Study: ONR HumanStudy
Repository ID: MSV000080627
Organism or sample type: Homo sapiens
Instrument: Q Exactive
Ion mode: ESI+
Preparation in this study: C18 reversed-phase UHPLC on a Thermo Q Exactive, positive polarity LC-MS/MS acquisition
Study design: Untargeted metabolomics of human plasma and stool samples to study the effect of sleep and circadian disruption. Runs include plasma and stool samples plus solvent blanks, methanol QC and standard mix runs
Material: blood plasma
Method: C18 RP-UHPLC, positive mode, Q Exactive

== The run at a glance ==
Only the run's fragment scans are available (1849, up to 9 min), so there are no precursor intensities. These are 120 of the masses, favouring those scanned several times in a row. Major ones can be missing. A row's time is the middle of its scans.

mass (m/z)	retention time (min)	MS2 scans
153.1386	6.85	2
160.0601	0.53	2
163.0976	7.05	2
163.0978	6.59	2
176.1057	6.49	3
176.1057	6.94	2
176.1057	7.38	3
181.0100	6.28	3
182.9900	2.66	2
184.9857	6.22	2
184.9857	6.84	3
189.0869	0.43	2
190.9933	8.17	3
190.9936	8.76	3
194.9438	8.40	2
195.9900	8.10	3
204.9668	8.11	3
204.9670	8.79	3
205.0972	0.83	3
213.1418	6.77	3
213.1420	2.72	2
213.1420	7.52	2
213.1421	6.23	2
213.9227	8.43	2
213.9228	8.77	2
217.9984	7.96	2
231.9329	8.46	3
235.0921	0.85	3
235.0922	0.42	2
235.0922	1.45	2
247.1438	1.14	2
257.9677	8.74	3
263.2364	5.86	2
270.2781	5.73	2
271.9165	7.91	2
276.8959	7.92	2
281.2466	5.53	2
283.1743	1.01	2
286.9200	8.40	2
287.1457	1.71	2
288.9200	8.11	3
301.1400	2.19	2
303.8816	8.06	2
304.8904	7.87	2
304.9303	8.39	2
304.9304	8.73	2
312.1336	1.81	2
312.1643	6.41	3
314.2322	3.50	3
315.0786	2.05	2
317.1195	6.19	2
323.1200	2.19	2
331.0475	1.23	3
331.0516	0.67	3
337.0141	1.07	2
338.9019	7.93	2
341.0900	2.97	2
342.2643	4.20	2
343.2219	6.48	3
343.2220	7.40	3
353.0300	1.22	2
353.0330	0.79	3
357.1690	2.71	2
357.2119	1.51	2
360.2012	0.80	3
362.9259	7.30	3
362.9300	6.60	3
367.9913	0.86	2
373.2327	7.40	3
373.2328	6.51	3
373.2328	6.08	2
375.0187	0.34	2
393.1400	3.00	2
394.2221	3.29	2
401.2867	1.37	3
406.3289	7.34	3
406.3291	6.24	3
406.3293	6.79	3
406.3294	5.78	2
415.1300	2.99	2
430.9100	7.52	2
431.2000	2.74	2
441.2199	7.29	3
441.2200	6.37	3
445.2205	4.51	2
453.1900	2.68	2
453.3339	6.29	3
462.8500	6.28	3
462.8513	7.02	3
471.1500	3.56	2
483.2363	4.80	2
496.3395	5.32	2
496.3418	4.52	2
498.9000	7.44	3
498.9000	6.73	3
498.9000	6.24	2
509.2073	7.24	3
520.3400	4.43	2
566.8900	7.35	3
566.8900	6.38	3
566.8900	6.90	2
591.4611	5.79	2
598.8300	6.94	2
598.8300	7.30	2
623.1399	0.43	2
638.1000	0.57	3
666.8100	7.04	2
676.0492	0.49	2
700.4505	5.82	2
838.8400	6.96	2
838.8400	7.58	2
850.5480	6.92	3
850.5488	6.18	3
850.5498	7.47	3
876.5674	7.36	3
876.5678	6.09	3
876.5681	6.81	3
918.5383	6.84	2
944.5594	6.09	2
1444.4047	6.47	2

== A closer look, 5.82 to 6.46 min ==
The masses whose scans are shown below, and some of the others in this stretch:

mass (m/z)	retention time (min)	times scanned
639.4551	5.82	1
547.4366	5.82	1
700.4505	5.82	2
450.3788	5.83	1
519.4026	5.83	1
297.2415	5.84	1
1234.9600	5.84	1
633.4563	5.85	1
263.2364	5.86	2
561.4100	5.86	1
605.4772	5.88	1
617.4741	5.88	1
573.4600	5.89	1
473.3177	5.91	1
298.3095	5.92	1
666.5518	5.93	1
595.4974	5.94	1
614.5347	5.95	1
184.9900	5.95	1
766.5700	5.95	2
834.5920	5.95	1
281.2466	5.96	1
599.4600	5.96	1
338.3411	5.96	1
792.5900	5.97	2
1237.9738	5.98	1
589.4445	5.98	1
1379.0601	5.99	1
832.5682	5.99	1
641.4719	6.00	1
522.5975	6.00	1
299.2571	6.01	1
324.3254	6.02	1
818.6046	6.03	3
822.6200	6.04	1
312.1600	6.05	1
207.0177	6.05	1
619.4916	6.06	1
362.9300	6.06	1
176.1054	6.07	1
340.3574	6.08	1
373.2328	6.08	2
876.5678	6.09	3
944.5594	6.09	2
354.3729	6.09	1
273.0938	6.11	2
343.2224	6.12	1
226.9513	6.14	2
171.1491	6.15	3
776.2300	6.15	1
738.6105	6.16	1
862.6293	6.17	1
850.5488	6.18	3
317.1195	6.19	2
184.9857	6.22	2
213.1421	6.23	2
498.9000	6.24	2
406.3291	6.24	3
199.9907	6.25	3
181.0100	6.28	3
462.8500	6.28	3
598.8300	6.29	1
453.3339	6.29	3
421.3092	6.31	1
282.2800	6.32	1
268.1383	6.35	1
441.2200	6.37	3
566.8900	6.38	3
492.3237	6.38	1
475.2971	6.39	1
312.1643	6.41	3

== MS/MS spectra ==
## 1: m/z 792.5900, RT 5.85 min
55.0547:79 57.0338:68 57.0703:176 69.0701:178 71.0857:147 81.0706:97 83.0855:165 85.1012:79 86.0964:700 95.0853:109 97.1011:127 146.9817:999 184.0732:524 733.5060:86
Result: The ion is C46H83NO7P+. Class: Glycerophospholipids.
Fragment ions: 55.0547 C4H7+ | 57.0338 C3H5O+ | 57.0703 C4H9+ | 69.0701 C5H9+ | 71.0857 C5H11+ | 81.0706 C6H9+ | 83.0855 C6H11+ | 85.1012 C6H13+ | 86.0964 C5H12N+ | 95.0853 C7H11+ | 97.1011 C7H13+ | 184.0732 C5H15NO4P+

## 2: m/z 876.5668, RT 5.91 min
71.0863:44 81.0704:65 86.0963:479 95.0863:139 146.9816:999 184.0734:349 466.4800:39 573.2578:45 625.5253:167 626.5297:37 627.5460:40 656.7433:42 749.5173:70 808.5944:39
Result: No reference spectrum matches. No confident formula. Small ions: 95.0863 C7H11+, 86.0963 C5H12N+, 81.0704 C6H9+.

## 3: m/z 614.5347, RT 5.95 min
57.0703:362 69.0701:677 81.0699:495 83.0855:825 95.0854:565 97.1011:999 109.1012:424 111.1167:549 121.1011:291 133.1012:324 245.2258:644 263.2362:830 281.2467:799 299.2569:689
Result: Best ion formula, uncertain: C36H72NO6+.
Fragment ions: 57.0703 C4H9+ | 69.0701 C5H9+ | 81.0699 C6H9+ | 83.0855 C6H11+ | 95.0854 C7H11+ | 97.1011 C7H13+ | 109.1012 C8H13+ | 111.1167 C8H15+ | 121.1011 C9H13+ | 133.1012 C10H13+ | 245.2258 C18H29+ | 263.2362 C18H31O+ | 281.2467 C18H33O2+ | 299.2569 C18H35O3+

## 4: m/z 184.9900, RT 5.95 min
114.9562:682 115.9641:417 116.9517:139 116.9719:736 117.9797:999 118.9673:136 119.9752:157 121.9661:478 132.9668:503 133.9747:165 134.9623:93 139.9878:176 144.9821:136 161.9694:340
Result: Reads as inorganic or metal-containing ion.

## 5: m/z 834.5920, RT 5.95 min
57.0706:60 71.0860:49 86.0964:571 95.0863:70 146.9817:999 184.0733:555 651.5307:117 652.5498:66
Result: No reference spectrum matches. No confident formula. Small ions: 95.0863 C7H11+, 86.0964 C5H12N+, 57.0706 C4H9+.

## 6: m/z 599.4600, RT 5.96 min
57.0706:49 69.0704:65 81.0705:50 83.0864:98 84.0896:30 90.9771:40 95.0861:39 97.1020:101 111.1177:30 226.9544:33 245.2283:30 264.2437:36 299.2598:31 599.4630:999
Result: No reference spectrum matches. No confident formula. Small ions: 111.1177 C8H15+, 97.1020 C7H13+, 95.0861 C7H11+, 83.0864 C6H11+, 81.0705 C6H9+, 69.0704 C5H9+, 57.0706 C4H9+.

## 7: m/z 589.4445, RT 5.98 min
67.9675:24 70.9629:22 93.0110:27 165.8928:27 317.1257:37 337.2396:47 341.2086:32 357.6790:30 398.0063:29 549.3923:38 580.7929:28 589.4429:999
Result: Best ion formula, uncertain: C36H61O6+. This scan alone may not settle the call.

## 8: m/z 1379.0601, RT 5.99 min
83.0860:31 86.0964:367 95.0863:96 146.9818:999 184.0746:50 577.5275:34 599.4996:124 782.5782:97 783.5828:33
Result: Best ion formula, uncertain: C72H148NO22+. Another ion of the same compound would help confirm this. Some main peaks are unassigned, so the spectrum may be mixed.

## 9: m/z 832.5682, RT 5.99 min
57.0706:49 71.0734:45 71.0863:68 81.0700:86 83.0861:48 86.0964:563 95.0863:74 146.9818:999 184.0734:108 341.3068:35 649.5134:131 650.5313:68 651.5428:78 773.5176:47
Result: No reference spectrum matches. No confident formula. Small ions: 95.0863 C7H11+, 86.0964 C5H12N+, 81.0700 C6H9+, 71.0863 C5H11+.

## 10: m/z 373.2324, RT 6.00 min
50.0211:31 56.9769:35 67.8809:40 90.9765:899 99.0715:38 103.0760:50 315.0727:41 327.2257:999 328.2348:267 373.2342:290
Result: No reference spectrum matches. No confident formula. Losses from the precursor: CH2O2 to 327.2257. Small ions: 103.0760 C5H11O2+.

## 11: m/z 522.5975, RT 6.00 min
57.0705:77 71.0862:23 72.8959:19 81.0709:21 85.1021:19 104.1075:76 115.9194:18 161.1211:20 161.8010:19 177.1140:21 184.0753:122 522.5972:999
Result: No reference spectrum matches. No confident formula. Small ions: 104.1075 C5H14NO+, 85.1021 C6H13+, 81.0709 C6H9+, 71.0862 C5H11+, 57.0705 C4H9+. Often a marker: 104.1075 (choline); isomers are possible.

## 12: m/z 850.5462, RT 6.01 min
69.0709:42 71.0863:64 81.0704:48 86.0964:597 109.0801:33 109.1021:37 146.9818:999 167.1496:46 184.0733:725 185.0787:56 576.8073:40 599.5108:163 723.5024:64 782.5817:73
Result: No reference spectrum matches. No confident formula. Small ions: 86.0964 C5H12N+, 71.0863 C5H11+.

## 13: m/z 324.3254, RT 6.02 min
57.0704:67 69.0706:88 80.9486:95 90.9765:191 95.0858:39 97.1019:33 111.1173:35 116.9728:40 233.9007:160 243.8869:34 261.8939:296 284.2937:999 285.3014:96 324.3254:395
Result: The ion is C21H42NO+.
Fragment ions: 57.0704 C4H9+ | 69.0706 C5H9+ | 284.2937 C18H38NO+ (loss of C3H4) | 324.3254 precursor

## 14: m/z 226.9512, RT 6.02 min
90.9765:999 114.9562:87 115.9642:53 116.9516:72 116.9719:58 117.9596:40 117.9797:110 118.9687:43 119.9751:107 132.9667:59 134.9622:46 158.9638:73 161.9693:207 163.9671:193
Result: Reads as salt cluster ion.

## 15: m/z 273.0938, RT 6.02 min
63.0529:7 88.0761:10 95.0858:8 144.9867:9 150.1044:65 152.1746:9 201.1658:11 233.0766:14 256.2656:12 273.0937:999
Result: Best ion formula, uncertain: C10H18NaO7+. Another ion of the same compound would help confirm this.
Fragment ions: 95.0858 C7H11+ | 273.0937 precursor

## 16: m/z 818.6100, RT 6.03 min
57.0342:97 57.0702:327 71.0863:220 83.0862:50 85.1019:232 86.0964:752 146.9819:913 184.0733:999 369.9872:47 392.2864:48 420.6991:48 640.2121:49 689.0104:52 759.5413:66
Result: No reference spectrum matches. No confident formula. Small ions: 86.0964 C5H12N+, 85.1019 C6H13+, 83.0862 C6H11+, 71.0863 C5H11+, 57.0702 C4H9+, 57.0342 C3H5O+.

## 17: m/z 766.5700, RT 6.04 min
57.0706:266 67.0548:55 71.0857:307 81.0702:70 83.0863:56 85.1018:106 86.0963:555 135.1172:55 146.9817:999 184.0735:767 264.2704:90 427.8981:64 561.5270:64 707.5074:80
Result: Best ion formula, uncertain: C44H81NO7P+. Class: Glycerophospholipids.
Fragment ions: 57.0706 C4H9+ | 67.0548 C5H7+ | 71.0857 C5H11+ | 81.0702 C6H9+ | 83.0863 C6H11+ | 85.1018 C6H13+ | 86.0963 C5H12N+ | 135.1172 C10H15+ | 184.0735 C5H15NO4P+ | 264.2704 C18H34N+

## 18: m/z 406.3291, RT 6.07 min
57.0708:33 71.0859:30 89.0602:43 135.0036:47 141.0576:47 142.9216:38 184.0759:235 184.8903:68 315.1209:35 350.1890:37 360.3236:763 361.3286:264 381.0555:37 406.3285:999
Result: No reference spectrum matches. No confident formula. Losses from the precursor: CH2O2 to 360.3236. Small ions: 89.0602 C4H9O2+.

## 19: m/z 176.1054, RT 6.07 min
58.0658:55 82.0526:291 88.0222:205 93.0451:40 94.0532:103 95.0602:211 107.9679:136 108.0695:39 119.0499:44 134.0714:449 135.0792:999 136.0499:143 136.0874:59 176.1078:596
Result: Best ion formula, uncertain: C11H14NO+.
Fragment ions: 58.0658 C3H8N+ | 119.0499 C8H7O+ (loss of C3H7N) | 135.0792 C9H11O+ (loss of C2H3N) | 176.1078 precursor

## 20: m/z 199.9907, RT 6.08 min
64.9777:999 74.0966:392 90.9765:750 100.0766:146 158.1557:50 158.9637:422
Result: Reads as inorganic or metal-containing ion.

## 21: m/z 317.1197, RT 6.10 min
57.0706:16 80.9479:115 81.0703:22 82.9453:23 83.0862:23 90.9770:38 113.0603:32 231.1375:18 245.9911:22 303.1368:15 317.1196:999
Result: Best ion formula, uncertain: C12H22NaO8+. Another ion of the same compound would help confirm this.

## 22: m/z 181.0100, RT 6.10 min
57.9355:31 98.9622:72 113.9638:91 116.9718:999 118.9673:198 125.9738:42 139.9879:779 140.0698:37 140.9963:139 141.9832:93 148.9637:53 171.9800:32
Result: Reads as inorganic or metal-containing ion. This scan alone may not settle the call.

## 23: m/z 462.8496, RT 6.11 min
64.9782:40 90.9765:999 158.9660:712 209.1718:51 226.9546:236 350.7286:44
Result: Reads as salt cluster ion (C4H8O10Cl2Na6K+).

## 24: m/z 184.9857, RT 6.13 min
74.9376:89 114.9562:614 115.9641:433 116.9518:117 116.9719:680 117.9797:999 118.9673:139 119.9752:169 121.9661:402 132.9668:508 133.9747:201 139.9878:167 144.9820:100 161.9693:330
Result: Reads as inorganic or metal-containing ion.

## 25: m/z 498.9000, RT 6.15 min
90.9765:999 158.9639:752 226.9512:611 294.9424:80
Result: Reads as salt cluster ion.

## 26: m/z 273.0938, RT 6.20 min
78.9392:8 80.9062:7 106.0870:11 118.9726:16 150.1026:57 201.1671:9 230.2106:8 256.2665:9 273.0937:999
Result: Best ion formula, uncertain: C10H18NaO7+. Another ion of the same compound would help confirm this.

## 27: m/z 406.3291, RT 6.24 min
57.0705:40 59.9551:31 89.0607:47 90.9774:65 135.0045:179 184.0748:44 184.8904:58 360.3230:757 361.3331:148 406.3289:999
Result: Best ion formula, uncertain: C23H45NNaO3+. Another ion of the same compound would help confirm this.
Fragment ions: 57.0705 C4H9+ | 360.3230 C22H43NNaO+ (loss of CH2O2) | 406.3289 precursor

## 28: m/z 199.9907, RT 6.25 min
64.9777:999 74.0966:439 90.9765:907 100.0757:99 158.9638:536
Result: Reads as inorganic or metal-containing ion.

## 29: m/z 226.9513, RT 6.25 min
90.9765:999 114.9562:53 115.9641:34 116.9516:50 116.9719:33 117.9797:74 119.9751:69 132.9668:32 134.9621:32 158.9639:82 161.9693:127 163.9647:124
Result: Reads as salt cluster ion.

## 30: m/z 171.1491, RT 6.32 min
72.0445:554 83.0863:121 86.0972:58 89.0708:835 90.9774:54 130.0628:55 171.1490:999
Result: Ion C9H19N2O+, likely [M+H]+ of C9H18N2O; structure open.
Fragment ions: 72.0445 C3H6NO+ (loss of C6H13N) | 83.0863 C6H11+ (loss of C3H8N2O) | 86.0972 C5H12N+ (loss of C4H7NO) | 89.0708 C3H9N2O+ (loss of C6H10) | 171.1490 precursor
Possible structures for C9H18N2O [M+H]+ (probability): 27% 3-Cyclohexyl-1,1-dimethylurea, CN(C)C(=O)NC1CCCCC1 | 73% other

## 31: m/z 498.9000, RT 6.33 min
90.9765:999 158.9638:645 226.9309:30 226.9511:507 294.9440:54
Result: Reads as salt cluster ion.

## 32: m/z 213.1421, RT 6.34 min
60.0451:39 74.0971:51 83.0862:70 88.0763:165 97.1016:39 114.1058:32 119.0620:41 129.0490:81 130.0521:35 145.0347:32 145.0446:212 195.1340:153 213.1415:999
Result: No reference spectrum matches. No confident formula. Small ions: 97.1016 C7H13+, 83.0862 C6H11+, 74.0971 C4H12N+.

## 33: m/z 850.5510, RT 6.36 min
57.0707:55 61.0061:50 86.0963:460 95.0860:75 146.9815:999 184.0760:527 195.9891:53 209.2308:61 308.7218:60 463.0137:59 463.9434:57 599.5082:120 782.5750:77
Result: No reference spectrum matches. No confident formula. Small ions: 95.0860 C7H11+, 86.0963 C5H12N+, 57.0707 C4H9+.

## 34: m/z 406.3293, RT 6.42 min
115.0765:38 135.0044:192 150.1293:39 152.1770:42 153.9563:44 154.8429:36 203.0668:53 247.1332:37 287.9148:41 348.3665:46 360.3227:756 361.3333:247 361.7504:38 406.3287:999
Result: Best ion formula, uncertain: C23H45NNaO3+. Another ion of the same compound would help confirm this.
Fragment ions: 115.0765 C6H11O2+ | 360.3227 C22H43NNaO+ (loss of CH2O2) | 406.3287 precursor

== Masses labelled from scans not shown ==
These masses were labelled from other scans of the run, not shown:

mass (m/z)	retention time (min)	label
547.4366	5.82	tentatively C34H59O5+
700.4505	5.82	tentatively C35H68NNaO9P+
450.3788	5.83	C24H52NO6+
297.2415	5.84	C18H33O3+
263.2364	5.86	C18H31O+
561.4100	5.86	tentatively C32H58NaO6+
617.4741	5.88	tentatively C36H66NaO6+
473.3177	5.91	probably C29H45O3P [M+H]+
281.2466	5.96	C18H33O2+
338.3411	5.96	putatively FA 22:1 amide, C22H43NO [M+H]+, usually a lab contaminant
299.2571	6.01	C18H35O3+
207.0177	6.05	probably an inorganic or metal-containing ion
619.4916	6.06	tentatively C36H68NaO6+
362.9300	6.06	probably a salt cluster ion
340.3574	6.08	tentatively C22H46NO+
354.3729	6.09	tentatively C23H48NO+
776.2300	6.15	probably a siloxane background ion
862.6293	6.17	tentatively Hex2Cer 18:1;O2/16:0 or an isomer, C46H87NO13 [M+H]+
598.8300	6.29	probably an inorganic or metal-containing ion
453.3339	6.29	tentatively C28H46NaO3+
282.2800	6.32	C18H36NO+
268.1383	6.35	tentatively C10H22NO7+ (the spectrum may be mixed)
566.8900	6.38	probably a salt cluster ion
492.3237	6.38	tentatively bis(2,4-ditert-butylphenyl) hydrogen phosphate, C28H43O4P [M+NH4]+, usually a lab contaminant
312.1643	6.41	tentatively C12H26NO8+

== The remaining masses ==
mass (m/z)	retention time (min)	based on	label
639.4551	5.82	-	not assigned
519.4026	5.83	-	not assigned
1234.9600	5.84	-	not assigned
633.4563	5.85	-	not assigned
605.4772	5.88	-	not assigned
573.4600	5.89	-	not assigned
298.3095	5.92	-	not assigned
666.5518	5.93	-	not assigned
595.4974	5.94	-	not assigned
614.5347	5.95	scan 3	tentatively C36H72NO6+
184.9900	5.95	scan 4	probably an inorganic or metal-containing ion
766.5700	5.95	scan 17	tentatively C44H81NO7P+
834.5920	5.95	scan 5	not assigned
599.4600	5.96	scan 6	not assigned
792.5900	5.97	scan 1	C46H83NO7P+
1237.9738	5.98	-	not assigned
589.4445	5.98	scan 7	tentatively C36H61O6+
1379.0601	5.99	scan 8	tentatively C72H148NO22+ (the spectrum may be mixed)
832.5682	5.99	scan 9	not assigned
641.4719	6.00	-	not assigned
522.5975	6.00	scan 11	not assigned
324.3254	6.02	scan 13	C21H42NO+
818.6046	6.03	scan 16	not assigned
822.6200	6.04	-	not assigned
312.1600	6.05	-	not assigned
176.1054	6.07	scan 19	tentatively C11H14NO+
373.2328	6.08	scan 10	not assigned
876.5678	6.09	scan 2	not assigned
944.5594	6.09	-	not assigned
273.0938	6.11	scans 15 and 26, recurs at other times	tentatively C10H18NaO7+ (perhaps background, or a peak's tail)
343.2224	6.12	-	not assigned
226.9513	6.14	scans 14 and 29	probably a salt cluster ion
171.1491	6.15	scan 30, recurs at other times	probably C9H18N2O [M+H]+ (perhaps background, or a peak's tail)
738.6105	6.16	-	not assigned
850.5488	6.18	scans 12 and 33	not assigned
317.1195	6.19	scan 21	tentatively C12H22NaO8+
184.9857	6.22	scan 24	probably an inorganic or metal-containing ion
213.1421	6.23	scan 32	not assigned
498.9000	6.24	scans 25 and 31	probably a salt cluster ion
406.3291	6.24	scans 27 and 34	tentatively C23H45NNaO3+
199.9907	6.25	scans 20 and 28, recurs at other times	probably an inorganic or metal-containing ion (perhaps background, or a peak's tail)
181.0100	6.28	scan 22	probably an inorganic or metal-containing ion
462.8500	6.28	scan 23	probably a salt cluster ion
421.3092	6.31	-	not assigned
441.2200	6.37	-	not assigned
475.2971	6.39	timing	probably [M+H]+ of the molecule that gives 492.3237 (C28H43O4P), usually a lab contaminant

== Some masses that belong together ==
- At 6.38 min, 2 masses probably come from one molecule, tentatively bis(2,4-ditert-butylphenyl) hydrogen phosphate (C28H43O4P), usually a lab contaminant: 492.3237 [M+NH4]+ and 475.2971 [M+H]+.